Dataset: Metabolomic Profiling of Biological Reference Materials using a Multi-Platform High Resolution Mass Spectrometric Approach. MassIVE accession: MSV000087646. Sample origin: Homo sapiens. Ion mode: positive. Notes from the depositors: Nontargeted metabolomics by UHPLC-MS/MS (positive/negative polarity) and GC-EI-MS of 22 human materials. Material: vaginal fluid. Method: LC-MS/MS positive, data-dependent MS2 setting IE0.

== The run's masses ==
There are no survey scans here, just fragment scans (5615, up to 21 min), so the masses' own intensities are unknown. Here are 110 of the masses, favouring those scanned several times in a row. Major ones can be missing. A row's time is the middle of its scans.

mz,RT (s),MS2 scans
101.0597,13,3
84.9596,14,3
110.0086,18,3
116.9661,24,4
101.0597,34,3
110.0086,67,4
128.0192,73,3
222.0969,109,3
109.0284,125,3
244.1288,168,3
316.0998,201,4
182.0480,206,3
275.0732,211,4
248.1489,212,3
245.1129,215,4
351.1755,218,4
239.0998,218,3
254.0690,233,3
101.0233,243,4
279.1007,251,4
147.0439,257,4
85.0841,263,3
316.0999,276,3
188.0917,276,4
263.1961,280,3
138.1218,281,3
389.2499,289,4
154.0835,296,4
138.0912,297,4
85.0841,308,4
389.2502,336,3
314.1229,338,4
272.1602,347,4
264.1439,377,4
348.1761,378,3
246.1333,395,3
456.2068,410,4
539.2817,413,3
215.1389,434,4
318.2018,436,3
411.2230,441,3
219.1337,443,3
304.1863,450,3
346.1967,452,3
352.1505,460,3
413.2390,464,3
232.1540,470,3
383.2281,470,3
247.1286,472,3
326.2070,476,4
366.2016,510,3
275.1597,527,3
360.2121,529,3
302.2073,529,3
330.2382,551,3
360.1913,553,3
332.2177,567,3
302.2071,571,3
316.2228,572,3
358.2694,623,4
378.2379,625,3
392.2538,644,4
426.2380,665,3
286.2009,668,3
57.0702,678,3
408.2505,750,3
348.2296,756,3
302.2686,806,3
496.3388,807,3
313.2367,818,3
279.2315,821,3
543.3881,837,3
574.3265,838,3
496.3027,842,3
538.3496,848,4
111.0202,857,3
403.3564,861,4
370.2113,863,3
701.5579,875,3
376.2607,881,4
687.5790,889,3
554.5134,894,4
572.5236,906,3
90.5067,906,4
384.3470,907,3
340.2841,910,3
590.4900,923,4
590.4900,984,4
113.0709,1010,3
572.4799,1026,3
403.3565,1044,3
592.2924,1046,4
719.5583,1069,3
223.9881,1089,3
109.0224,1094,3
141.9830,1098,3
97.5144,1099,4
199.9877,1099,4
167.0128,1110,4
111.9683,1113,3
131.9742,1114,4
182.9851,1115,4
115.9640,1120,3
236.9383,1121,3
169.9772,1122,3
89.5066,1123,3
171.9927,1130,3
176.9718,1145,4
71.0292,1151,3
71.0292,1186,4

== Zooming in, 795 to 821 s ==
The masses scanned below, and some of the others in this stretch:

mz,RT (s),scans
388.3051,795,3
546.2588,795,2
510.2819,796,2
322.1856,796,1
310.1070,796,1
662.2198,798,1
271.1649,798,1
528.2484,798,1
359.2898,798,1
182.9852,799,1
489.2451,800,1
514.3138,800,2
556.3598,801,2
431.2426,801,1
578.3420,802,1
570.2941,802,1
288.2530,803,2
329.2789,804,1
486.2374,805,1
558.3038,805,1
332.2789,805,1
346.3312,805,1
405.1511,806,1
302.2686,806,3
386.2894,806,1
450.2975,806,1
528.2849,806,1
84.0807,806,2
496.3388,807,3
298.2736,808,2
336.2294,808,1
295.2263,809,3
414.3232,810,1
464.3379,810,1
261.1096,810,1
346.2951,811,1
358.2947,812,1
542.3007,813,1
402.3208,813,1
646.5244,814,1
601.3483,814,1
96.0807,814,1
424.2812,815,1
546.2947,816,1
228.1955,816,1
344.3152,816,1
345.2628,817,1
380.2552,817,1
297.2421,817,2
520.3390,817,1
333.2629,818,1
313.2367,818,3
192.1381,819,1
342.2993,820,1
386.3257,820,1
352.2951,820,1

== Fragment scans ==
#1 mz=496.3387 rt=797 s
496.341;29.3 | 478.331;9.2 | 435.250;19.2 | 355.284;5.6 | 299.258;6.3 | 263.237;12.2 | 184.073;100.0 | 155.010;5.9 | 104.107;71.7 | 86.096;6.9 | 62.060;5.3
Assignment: LPC 16:0, C24H50NO7P, [M+H]+; lysophosphatidylcholine by its class-specific fragments.
Peak formulas, by exact mass: 62.060: C2H8NO+; 86.096: C5H12N+; 104.107: C5H14NO+; 155.010: C3H8O5P+; 184.073: C5H15NO4P+; 263.237: C18H31O+; 299.258: C18H35O3+; 355.284: C21H39O4+; 496.341: C24H51NO7P+ precursor

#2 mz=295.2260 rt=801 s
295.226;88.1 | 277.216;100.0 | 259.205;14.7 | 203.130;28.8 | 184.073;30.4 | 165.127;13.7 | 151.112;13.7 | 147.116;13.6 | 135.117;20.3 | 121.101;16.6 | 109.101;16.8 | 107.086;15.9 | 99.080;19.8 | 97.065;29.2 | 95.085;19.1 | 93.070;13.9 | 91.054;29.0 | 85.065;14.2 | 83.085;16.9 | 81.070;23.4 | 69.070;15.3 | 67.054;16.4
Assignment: Precursor loses H2O to 277.216, 2 H2O to 259.205. Fragments with one fitting formula: 165.127 C11H17O+, 151.112 C10H15O+, 147.116 C11H15+, 135.117 C10H15+, 121.101 C9H13+, 109.101 C8H13+, 107.086 C8H11+, 99.080 C6H11O+, 97.065 C6H9O+, 95.085 C7H11+, 93.070 C7H9+, 91.054 C7H7+, 85.065 C5H9O+, 83.085 C6H11+, 81.070 C6H9+, 69.070 C5H9+, 67.054 C5H7+. Often a marker: 91.054 (benzyl or tropylium); isomers are possible. No confident formula. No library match.

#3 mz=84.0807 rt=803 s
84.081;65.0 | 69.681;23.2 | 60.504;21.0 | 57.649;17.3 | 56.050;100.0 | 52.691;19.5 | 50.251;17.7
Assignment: C5H10N+; most likely C5H9N as [M+H]+. No structure assigned. A better scan would help confirm this. Estimated probability 0.91.
Peak formulas, by exact mass: 56.050: C3H6N+ (loss of C2H4); 84.081: C5H10N+ precursor
Chance of each structure for C5H9N [M+H]+: 28% Pentanenitrile, CCCCC#N; 6% 2-Methylbutyronitrile, CCC(C)C#N; 4% 1-methyl-1-azaspiro[2.2]pentane, CN1CC12CC2; 62% none of these

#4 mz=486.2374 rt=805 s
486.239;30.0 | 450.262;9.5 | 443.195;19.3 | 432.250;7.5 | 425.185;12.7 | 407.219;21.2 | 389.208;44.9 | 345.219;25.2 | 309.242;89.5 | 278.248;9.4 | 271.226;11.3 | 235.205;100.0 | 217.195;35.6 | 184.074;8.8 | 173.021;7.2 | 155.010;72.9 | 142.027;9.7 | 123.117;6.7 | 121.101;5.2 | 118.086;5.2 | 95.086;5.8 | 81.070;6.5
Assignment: Precursor loses C2H8NO4P to 345.219. Fragments with one fitting formula: 123.117 C9H15+, 121.101 C9H13+, 118.086 C5H12NO2+, 95.086 C7H11+, 81.070 C6H9+. No confident formula. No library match.

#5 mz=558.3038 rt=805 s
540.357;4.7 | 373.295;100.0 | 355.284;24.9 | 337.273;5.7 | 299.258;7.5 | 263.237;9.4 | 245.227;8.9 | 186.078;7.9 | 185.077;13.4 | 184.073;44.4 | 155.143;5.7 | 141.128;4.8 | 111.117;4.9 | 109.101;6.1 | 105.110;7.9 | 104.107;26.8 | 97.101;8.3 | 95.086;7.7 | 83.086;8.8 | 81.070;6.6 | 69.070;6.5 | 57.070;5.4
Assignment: Fragments with one fitting formula: 155.143 C10H19O+, 109.101 C8H13+, 104.107 C5H14NO+, 97.101 C7H13+, 95.086 C7H11+, 83.086 C6H11+, 81.070 C6H9+, 69.070 C5H9+, 57.070 C4H9+. Often a marker: 104.107 (choline); isomers are possible. No confident formula. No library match.

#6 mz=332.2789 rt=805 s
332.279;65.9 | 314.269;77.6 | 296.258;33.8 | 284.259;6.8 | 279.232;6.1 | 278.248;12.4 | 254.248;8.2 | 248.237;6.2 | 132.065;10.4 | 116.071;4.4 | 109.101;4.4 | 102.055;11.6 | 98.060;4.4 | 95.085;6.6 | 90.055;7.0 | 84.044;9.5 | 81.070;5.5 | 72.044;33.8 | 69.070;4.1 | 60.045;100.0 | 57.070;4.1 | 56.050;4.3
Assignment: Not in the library, but it fragments like Cer 20:0;O3 offset by -28.0313 = -C2H4. That gives C18H37NO4 ([M+H]+). The formula is firmer than the structure.
Peak formulas, by exact mass: 56.050: C3H6N+; 57.070: C4H9+; 60.045: C2H6NO+; 69.070: C5H9+; 72.044: C3H6NO+; 81.070: C6H9+; 84.044: C4H6NO+; 90.055: C3H8NO2+; 95.085: C7H11+; 102.055: C4H8NO2+; 109.101: C8H13+; 132.065: C5H10NO3+; 254.248: C16H32NO+ (loss of C2H6O3); 278.248: C18H32NO+ (loss of 3 H2O); 296.258: C18H34NO2+ (loss of 2 H2O); 314.269: C18H36NO3+ (loss of H2O); 332.279: C18H38NO4+ precursor

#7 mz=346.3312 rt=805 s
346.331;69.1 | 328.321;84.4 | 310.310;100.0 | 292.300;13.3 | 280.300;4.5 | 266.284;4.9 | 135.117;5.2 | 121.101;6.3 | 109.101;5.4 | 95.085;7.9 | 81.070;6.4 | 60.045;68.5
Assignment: C20H44NO3+; most likely C20H43NO3 as [M+H]+. No structure assigned. Estimated probability 0.91.
Peak formulas, by exact mass: 60.045: C2H6NO+; 81.070: C6H9+; 95.085: C7H11+; 109.101: C8H13+; 121.101: C9H13+; 135.117: C10H15+; 266.284: C18H36N+; 280.300: C19H38N+; 292.300: C20H38N+ (loss of 3 H2O); 310.310: C20H40NO+ (loss of 2 H2O); 328.321: C20H42NO2+ (loss of H2O); 346.331: C20H44NO3+ precursor

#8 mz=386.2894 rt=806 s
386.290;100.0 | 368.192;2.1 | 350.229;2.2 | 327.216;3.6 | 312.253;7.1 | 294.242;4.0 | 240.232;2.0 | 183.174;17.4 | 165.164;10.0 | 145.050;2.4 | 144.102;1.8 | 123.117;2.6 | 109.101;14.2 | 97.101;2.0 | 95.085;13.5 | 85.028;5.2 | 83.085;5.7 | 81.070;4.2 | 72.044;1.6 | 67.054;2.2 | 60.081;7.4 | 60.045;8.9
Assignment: C21H40NO5+; most likely C21H39NO5 as [M+H]+. No structure assigned. Estimated probability 0.80.
Peak formulas, by exact mass: 60.045: C2H6NO+; 60.081: C3H10N+; 67.054: C5H7+; 72.044: C3H6NO+; 81.070: C6H9+; 83.085: C6H11+; 85.028: C4H5O2+; 95.085: C7H11+; 97.101: C7H13+; 109.101: C8H13+; 123.117: C9H15+; 144.102: C7H14NO2+; 145.050: C6H9O4+; 165.164: C12H21+; 183.174: C12H23O+; 240.232: C15H30NO+; 294.242: C18H32NO2+ (loss of C3H8O3); 312.253: C18H34NO3+ (loss of C3H6O2); 327.216: C18H31O5+ (loss of C3H9N); 386.290: C21H40NO5+ precursor

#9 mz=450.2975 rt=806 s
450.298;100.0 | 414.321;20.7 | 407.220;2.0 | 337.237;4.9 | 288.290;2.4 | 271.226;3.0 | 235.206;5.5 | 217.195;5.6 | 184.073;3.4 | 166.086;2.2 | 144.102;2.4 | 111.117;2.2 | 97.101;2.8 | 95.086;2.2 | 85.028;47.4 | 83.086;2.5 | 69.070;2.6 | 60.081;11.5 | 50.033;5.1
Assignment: Ion formula C22H45NO6P+; adduct and structure open. A better scan would help confirm this. Estimated probability 0.92.
Peak formulas, by exact mass: 60.081: C3H10N+; 69.070: C5H9+; 83.086: C6H11+; 85.028: C4H5O2+; 95.086: C7H11+; 97.101: C7H13+; 111.117: C8H15+; 144.102: C7H14NO2+; 166.086: C9H12NO2+; 184.073: C5H15NO4P+; 217.195: C16H25+; 235.206: C16H27O+; 271.226: C16H31O3+; 288.290: C17H38NO2+; 450.298: C22H45NO6P+ precursor

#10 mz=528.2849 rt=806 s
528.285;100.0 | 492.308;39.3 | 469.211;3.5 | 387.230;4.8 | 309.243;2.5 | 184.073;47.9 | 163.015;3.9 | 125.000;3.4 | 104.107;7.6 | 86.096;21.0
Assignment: Precursor loses HCl to 492.308. Fragments with one fitting formula: 104.107 C5H14NO+, 86.096 C5H12N+. Often a marker: 104.107 (choline); isomers are possible. No confident formula. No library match.

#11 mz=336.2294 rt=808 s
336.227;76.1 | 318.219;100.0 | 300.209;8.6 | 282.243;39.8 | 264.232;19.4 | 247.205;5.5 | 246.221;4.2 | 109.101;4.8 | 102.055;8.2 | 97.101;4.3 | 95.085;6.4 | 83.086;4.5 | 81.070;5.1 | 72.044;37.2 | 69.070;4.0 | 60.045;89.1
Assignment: Precursor loses H2O to 318.219. Fragments with one fitting formula: 102.055 C4H8NO2+, 95.085 C7H11+, 81.070 C6H9+, 72.044 C3H6NO+, 60.045 C2H6NO+. Ranked ion formulas (unconfirmed): C18H35KNO2+, score 0.08. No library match.

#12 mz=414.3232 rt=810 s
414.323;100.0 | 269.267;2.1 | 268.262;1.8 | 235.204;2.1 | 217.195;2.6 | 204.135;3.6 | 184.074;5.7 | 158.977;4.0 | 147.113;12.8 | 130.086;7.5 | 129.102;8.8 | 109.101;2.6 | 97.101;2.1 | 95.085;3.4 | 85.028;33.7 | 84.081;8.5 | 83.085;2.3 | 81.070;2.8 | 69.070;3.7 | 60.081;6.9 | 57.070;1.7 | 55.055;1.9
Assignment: Fragments with one fitting formula: 147.113 C6H15N2O2+, 130.086 C6H12NO2+, 129.102 C6H13N2O+, 109.101 C8H13+, 97.101 C7H13+, 95.085 C7H11+, 85.028 C4H5O2+, 84.081 C5H10N+, 83.085 C6H11+, 81.070 C6H9+, 69.070 C5H9+, 60.081 C3H10N+, 57.070 C4H9+, 55.055 C4H7+. Often a marker: 85.028 (the acylcarnitine marker), 84.081 (lysine or pipecolate immonium); isomers are possible. No confident formula. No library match.

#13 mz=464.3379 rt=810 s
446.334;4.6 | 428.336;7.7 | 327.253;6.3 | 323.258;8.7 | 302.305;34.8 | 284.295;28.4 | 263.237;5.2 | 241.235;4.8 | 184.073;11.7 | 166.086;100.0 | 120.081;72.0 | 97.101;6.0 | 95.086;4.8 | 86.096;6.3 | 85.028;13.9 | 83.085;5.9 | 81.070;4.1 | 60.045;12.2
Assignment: Ion formula probably C27H46NO5+. Estimated probability 0.72.
Peak formulas, by exact mass: 60.045: C2H6NO+; 81.070: C6H9+; 83.085: C6H11+; 85.028: C4H5O2+; 86.096: C5H12N+; 95.086: C7H11+; 97.101: C7H13+; 120.081: C8H10N+; 166.086: C9H12NO2+; 263.237: C18H31O+; 284.295: C18H38NO+; 302.305: C18H40NO2+; 323.258: C20H35O3+; 327.253: C19H35O4+

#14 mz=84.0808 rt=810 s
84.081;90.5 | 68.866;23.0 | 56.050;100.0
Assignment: C5H10N+; most likely C5H9N as [M+H]+. No structure assigned. A better scan would help confirm this. Estimated probability 0.91.
Peak formulas, by exact mass: 56.050: C3H6N+ (loss of C2H4); 84.081: C5H10N+ precursor
Chance of each structure for C5H9N [M+H]+: 28% Pentanenitrile, CCCCC#N; 6% 2-Methylbutyronitrile, CCC(C)C#N; 4% 1-methyl-1-azaspiro[2.2]pentane, CN1CC12CC2; 62% none of these

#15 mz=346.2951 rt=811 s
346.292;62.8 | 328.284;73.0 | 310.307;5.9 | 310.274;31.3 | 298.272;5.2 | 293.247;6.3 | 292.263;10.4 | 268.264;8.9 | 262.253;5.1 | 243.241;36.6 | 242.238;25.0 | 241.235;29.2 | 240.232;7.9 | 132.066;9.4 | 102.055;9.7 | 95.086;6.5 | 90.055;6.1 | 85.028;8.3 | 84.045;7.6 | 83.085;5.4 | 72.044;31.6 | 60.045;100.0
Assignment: Precursor loses 2 H2O to 310.274, 3 H2O to 292.263. Fragments with one fitting formula: 132.066 C5H10NO3+, 102.055 C4H8NO2+, 95.086 C7H11+, 90.055 C3H8NO2+, 85.028 C4H5O2+, 84.045 C4H6NO+, 83.085 C6H11+, 72.044 C3H6NO+, 60.045 C2H6NO+. No confident formula. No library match.

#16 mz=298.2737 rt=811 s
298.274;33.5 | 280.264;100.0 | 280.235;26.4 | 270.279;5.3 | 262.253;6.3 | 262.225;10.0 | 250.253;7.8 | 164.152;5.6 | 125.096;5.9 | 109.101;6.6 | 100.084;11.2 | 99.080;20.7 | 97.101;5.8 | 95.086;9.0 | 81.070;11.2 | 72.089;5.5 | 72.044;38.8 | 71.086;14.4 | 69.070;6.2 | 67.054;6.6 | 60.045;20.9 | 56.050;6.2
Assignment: Ion formula C18H36NO2+; adduct and structure open. Estimated probability 0.99.
Peak formulas, by exact mass: 56.050: C3H6N+; 60.045: C2H6NO+; 67.054: C5H7+; 69.070: C5H9+; 71.086: C5H11+; 72.044: C3H6NO+; 81.070: C6H9+; 95.086: C7H11+; 97.101: C7H13+; 99.080: C6H11O+; 109.101: C8H13+; 125.096: C8H13O+; 250.253: C17H32N+ (loss of CH4O2); 262.253: C18H32N+ (loss of 2 H2O); 270.279: C17H36NO+ (loss of CO); 280.264: C18H34NO+ (loss of H2O); 298.274: C18H36NO2+ precursor

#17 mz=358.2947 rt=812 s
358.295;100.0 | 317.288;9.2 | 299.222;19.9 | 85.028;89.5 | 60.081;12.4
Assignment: acylcarnitine; CAR 13:0; C20H39NO4; [M+H]+. The spectrum gives chain length, not branching or attachment site.
Peak formulas, by exact mass: 60.081: C3H10N+; 85.028: C4H5O2+; 299.222: C17H31O4+ (loss of C3H9N); 358.295: C20H40NO4+ precursor

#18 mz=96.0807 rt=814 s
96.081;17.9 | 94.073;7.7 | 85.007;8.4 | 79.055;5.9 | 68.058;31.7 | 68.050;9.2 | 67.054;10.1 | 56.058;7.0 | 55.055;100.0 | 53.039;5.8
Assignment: Fragments with one fitting formula: 79.055 C6H7+, 68.050 C4H6N+, 67.054 C5H7+, 55.055 C4H7+, 53.039 C4H5+. No confident formula. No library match.

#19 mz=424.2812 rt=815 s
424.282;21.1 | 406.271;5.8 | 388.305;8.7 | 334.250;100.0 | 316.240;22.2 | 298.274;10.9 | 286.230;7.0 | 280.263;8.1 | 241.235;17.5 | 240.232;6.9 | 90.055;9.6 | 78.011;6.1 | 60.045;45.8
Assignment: Ion formula probably C25H39NNaO3+. This ion alone may not settle the call. Estimated probability 0.63.
Peak formulas, by exact mass: 60.045: C2H6NO+; 90.055: C3H8NO2+; 240.232: C15H30NO+; 280.263: C18H34NO+; 298.274: C18H36NO2+; 316.240: C21H32O2+•; 334.250: C22H33NNa+ (loss of C3H6O3); 406.271: C25H37NNaO2+ (loss of H2O); 424.282: C25H39NNaO3+ precursor

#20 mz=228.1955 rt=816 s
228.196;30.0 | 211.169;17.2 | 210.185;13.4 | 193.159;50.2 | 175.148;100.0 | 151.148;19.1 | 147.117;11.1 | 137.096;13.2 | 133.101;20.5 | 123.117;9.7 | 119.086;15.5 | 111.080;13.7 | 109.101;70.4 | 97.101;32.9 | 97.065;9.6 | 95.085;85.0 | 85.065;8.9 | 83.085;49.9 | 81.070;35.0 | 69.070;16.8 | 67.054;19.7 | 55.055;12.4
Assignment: Ion formula C13H26NO2+; adduct and structure open. Estimated probability 1.00.
Peak formulas, by exact mass: 55.055: C4H7+; 67.054: C5H7+; 69.070: C5H9+; 81.070: C6H9+; 83.085: C6H11+; 85.065: C5H9O+; 95.085: C7H11+; 97.065: C6H9O+; 97.101: C7H13+; 109.101: C8H13+; 111.080: C7H11O+; 119.086: C9H11+; 123.117: C9H15+; 133.101: C10H13+; 147.117: C11H15+; 151.148: C11H19+ (loss of C2H7NO2); 175.148: C13H19+ (loss of 2 H2O + NH3); 193.159: C13H21O+ (loss of H2O + NH3); 210.185: C13H24NO+ (loss of H2O); 211.169: C13H23O2+ (loss of NH3); 228.196: C13H26NO2+ precursor

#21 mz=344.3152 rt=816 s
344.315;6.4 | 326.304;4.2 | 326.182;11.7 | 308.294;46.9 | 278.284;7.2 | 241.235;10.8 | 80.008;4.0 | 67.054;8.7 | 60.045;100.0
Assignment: C20H42NO3+; most likely C20H41NO3 as [M+H]+. No structure assigned. Estimated probability 0.93.
Peak formulas, by exact mass: 60.045: C2H6NO+; 67.054: C5H7+; 278.284: C19H36N+; 308.294: C20H38NO+ (loss of 2 H2O); 326.304: C20H40NO2+ (loss of H2O); 344.315: C20H42NO3+ precursor

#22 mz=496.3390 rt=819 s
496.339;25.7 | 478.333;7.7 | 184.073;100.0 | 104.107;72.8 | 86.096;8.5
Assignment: LPC 16:0, C24H50NO7P, [M+H]+; lysophosphatidylcholine by its class-specific fragments. The spectrum gives chain length, not branching or attachment site.
Peak formulas, by exact mass: 86.096: C5H12N+; 104.107: C5H14NO+; 184.073: C5H15NO4P+; 496.339: C24H51NO7P+ precursor

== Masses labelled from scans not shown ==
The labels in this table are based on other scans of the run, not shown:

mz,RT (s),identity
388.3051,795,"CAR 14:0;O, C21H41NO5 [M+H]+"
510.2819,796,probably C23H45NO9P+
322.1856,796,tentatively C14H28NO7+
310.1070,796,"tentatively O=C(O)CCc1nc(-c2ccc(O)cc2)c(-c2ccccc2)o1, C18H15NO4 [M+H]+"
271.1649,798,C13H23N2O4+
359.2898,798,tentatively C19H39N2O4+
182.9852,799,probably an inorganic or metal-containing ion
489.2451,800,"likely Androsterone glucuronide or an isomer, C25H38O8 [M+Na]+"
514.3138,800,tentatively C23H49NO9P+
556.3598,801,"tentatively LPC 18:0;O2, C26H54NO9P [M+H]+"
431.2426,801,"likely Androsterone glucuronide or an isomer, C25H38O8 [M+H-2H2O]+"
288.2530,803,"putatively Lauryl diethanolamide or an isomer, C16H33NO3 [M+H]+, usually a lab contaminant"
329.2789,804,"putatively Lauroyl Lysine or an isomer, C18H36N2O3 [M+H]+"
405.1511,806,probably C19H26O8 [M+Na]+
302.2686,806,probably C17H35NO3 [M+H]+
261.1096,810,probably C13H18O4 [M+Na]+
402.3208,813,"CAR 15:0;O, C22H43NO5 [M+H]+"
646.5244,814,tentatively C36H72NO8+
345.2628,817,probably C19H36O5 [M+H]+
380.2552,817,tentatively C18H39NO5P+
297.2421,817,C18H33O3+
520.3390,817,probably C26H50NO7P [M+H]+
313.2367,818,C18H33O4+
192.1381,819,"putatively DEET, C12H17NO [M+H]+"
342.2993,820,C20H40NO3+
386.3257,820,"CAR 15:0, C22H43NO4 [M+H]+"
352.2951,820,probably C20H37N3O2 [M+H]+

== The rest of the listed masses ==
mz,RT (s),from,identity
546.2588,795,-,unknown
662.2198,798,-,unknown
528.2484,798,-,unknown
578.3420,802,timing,probably [M+Na]+ of the molecule that gives 556.3598 (tentatively LPC 18:0;O2)
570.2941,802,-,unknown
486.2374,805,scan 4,unknown
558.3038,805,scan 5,unknown
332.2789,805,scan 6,probably C18H37NO4 [M+H]+
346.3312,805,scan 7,probably C20H43NO3 [M+H]+
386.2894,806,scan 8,probably C21H39NO5 [M+H]+
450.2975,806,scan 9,probably C22H45NO6P+
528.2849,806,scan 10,unknown
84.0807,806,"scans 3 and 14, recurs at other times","probably C5H9N [M+H]+ (perhaps background, or a peak's tail)"
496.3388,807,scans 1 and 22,"LPC 16:0, C24H50NO7P [M+H]+"
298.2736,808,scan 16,C18H36NO2+
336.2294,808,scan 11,unknown
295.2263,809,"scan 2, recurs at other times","unknown (perhaps background, or a peak's tail)"
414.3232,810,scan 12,unknown
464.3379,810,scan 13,tentatively C27H46NO5+
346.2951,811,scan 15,unknown
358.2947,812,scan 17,"CAR 13:0, C20H39NO4 [M+H]+"
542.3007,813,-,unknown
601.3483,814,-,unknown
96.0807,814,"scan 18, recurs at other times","unknown (perhaps background, or a peak's tail)"
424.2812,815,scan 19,tentatively C25H39NNaO3+
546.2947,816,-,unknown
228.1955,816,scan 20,C13H26NO2+
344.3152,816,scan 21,probably C20H41NO3 [M+H]+
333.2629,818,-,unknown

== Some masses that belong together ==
- At 801 s, 2 masses probably come from one molecule, tentatively LPC 18:0;O2 (C26H54NO9P): 556.3598 [M+H]+ and 578.3420 [M+Na]+.